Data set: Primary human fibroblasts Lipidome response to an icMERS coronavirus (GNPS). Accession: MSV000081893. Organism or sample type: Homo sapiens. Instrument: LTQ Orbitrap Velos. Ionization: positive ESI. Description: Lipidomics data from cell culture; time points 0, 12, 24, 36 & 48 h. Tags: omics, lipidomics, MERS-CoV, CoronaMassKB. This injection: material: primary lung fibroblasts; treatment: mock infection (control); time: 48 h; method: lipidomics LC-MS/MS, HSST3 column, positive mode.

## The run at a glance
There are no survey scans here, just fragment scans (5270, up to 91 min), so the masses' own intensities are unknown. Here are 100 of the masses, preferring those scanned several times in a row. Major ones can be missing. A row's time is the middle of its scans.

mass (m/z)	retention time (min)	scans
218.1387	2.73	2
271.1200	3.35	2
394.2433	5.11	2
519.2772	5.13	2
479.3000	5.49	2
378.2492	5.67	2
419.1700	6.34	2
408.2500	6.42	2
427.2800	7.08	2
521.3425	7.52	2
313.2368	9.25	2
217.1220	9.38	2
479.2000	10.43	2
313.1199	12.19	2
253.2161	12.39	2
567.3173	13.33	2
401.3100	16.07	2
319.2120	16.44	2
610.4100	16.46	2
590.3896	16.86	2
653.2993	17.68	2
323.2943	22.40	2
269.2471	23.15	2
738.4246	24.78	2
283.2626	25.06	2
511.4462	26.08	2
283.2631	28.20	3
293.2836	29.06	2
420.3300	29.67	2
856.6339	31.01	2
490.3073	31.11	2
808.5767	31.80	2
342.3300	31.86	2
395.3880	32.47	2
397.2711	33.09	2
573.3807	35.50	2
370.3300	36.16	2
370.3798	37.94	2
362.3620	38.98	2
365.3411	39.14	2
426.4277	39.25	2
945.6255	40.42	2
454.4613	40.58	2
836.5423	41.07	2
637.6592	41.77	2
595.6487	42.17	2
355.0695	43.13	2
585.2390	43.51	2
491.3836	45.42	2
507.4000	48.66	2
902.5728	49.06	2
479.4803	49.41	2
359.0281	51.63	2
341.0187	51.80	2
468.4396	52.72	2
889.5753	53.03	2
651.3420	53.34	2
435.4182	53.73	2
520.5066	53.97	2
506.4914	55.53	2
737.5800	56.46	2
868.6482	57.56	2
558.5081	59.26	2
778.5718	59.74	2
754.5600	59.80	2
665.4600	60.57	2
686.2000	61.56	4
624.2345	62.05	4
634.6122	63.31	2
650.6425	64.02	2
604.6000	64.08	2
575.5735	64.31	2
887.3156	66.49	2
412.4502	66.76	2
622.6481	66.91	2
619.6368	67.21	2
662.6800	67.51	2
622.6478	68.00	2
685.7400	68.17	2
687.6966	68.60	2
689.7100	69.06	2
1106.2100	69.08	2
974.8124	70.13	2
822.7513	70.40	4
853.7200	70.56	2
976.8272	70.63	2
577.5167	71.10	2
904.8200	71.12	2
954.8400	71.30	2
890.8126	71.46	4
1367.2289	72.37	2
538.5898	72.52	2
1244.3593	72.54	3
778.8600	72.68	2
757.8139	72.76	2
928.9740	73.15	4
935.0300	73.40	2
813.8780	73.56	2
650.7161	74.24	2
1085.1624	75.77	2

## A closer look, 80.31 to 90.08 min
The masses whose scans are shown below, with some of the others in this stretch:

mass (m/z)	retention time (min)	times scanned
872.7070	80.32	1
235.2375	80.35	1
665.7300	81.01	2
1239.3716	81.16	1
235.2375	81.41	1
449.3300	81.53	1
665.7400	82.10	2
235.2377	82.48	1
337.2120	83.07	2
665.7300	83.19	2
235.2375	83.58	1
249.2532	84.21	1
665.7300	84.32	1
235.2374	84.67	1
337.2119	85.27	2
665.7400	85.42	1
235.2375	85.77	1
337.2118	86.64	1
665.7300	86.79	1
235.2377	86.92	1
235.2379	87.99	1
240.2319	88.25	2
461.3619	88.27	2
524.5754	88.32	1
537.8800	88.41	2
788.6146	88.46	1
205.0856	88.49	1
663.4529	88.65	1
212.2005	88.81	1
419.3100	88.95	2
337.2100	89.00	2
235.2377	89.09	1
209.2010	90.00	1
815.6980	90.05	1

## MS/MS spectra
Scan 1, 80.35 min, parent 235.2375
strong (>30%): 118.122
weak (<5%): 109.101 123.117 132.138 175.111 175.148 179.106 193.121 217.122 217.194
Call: Composition C12H31N2O2+; not identified further. (p = 0.97).
Peak assignments:
  118.122 C6H16NO+ (C6H15NO lost)

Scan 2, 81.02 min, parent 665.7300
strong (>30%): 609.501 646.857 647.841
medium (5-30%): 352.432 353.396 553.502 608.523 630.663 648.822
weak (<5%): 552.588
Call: Reads as inorganic or metal-containing ion. A better scan would help confirm this. (p = 0.71)

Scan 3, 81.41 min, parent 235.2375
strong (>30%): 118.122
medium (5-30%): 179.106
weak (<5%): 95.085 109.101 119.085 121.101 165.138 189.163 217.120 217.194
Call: Composition C12H31N2O2+; not identified further. (p = 0.97).
Peak assignments:
  118.122 C6H16NO+ (C6H15NO lost)

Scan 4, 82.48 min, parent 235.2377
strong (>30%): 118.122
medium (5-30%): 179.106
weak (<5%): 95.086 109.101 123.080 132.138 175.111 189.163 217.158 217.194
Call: Composition C12H31N2O2+; not identified further. (p = 0.97).
Peak assignments:
  118.122 C6H16NO+ (C6H15NO lost)

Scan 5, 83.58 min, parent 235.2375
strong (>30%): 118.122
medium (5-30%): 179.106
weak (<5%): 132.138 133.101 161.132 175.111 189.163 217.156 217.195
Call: Composition C12H31N2O2+; not identified further. (p = 0.97).
Peak assignments:
  118.122 C6H16NO+ (C6H15NO lost)

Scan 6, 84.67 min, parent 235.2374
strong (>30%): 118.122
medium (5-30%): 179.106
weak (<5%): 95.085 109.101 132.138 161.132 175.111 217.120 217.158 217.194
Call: Composition C12H31N2O2+; not identified further. (p = 0.97).
Peak assignments:
  118.122 C6H16NO+ (C6H15NO lost)

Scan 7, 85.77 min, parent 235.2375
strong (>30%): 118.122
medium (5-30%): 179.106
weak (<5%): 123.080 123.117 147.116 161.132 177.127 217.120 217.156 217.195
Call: Composition C12H31N2O2+; not identified further. (p = 0.97).
Peak assignments:
  118.122 C6H16NO+ (C6H15NO lost)

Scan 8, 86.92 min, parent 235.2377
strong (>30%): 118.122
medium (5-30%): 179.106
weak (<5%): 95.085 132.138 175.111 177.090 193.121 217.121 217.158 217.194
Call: Composition C12H31N2O2+; not identified further. (p = 0.97).
Peak assignments:
  118.122 C6H16NO+ (C6H15NO lost)

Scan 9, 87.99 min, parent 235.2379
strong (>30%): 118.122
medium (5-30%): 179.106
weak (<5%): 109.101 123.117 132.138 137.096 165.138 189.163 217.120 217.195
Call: Composition C12H31N2O2+; not identified further. (p = 0.97).
Peak assignments:
  118.122 C6H16NO+ (C6H15NO lost)

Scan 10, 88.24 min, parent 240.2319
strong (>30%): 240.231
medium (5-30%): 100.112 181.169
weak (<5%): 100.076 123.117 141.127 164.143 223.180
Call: Tentative composition C15H30NO+.

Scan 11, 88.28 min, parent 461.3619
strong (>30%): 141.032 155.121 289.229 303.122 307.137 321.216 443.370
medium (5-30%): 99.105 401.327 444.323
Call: Tentative composition C29H49O4+. A better scan would help confirm this. Much of the strong signal is not assigned to this ion.

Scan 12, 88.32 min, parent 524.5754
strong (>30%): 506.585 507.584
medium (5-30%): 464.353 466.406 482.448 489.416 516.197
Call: Tentative composition C35H74NO+. A better scan would help confirm this.

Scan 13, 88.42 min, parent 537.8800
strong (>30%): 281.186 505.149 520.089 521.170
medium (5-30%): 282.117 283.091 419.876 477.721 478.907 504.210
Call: Reads as inorganic or metal-containing ion. A better scan would help confirm this. (p = 0.78)

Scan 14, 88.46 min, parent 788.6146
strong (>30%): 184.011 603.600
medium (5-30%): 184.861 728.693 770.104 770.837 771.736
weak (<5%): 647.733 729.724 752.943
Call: Tentative composition C44H87NO8P+.

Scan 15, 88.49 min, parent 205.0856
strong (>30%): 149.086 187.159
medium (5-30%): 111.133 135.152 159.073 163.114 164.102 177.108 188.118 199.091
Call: Tentative composition C12H13O3+. A better scan would help confirm this. Much of the strong signal is not assigned to this ion.

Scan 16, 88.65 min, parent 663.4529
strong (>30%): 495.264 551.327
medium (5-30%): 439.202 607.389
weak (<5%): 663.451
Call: [M+H]+ of C42H63O4P; probably Tris(2,4-di-tert-butylphenyl)phosphate, CC(C)(C)c1ccc(OP(=O)(Oc2ccc(C(C)(C)C)cc2C(C)(C)C)Oc2ccc(C(C)(C)C)cc2C(C)(C)C)c(C(C)(C)C)c1 or a near isomer. (p = 0.75).
Peak assignments:
  439.202 C26H32O4P+
  495.264 C30H40O4P+ (C12H24 lost)
  551.327 C34H48O4P+ (C8H16 lost)
  607.389 C38H56O4P+ (C4H8 lost)
  663.451 precursor
Structure candidates for C42H63O4P [M+H]+, most likely first:
  Tris(2,4-di-tert-butylphenyl)phosphate, CC(C)(C)c1ccc(OP(=O)(Oc2ccc(C(C)(C)C)cc2C(C)(C)C)Oc2ccc(C(C)(C)C)cc2C(C)(C)C)c(C(C)(C)C)c1 0.49
  tris(3,5-ditert-butylphenyl) phosphate, CC(C)(C)c1cc(OP(=O)(Oc2cc(C(C)(C)C)cc(C(C)(C)C)c2)Oc2cc(C(C)(C)C)cc(C(C)(C)C)c2)cc(C(C)(C)C)c1 0.04
  not listed 0.47

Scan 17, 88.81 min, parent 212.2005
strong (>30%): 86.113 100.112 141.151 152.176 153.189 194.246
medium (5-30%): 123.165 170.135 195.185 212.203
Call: Tentative composition C13H26NO+. Much of the strong signal is not assigned to this ion.

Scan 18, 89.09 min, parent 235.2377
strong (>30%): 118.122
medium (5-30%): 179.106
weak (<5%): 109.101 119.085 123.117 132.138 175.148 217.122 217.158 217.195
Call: Composition C12H31N2O2+; not identified further. (p = 0.97).
Peak assignments:
  118.122 C6H16NO+ (C6H15NO lost)

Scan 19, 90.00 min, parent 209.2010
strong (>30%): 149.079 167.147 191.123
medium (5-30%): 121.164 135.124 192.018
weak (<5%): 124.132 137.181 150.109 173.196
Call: Tentative composition C13H25N2+. A better scan would help confirm this. Much of the strong signal is not assigned to this ion.

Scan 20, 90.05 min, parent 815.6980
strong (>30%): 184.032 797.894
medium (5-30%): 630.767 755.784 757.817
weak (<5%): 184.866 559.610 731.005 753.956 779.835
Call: A weak lead: SM 42:1;O2, C47H95N2O6P, [M+H]+. (p = 0.58)

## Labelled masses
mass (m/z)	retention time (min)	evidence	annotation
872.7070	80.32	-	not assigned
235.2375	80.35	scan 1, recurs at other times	C12H31N2O2+ (perhaps background, or a peak's tail)
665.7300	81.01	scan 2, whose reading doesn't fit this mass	not assigned
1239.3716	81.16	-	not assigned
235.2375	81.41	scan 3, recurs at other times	C12H31N2O2+ (perhaps background, or a peak's tail)
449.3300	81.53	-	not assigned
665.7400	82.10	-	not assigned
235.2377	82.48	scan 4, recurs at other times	C12H31N2O2+ (perhaps background, or a peak's tail)
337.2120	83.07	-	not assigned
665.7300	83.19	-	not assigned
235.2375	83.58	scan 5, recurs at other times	C12H31N2O2+ (perhaps background, or a peak's tail)
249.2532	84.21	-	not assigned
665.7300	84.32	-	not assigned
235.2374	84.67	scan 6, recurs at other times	C12H31N2O2+ (perhaps background, or a peak's tail)
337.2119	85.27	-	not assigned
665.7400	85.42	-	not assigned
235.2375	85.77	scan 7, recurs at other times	C12H31N2O2+ (perhaps background, or a peak's tail)
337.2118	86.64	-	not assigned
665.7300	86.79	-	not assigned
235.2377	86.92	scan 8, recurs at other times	C12H31N2O2+ (perhaps background, or a peak's tail)
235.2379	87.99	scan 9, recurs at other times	C12H31N2O2+ (perhaps background, or a peak's tail)
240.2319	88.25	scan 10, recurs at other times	tentatively C15H30NO+ (perhaps background, or a peak's tail)
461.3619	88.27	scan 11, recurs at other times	tentatively C29H49O4+ (the spectrum may be mixed) (perhaps background, or a peak's tail)
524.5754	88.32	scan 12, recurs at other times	tentatively C35H74NO+ (perhaps background, or a peak's tail)
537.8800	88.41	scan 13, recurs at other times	probably an inorganic or metal-containing ion (perhaps background, or a peak's tail)
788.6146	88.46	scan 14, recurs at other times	tentatively C44H87NO8P+ (perhaps background, or a peak's tail)
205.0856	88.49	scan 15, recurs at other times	tentatively C12H13O3+ (the spectrum may be mixed) (perhaps background, or a peak's tail)
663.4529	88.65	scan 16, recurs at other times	likely Tris(2,4-di-tert-butylphenyl)phosphate or an isomer, C42H63O4P [M+H]+, usually a lab contaminant (perhaps background, or a peak's tail)
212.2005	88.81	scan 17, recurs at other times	tentatively C13H26NO+ (the spectrum may be mixed) (perhaps background, or a peak's tail)
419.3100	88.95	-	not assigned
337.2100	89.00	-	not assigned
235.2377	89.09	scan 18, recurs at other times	C12H31N2O2+ (perhaps background, or a peak's tail)
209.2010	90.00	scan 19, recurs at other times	tentatively C13H25N2+ (the spectrum may be mixed) (perhaps background, or a peak's tail)
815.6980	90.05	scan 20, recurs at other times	tentatively SM 42:1;O2, C47H95N2O6P [M+H]+ (perhaps background, or a peak's tail)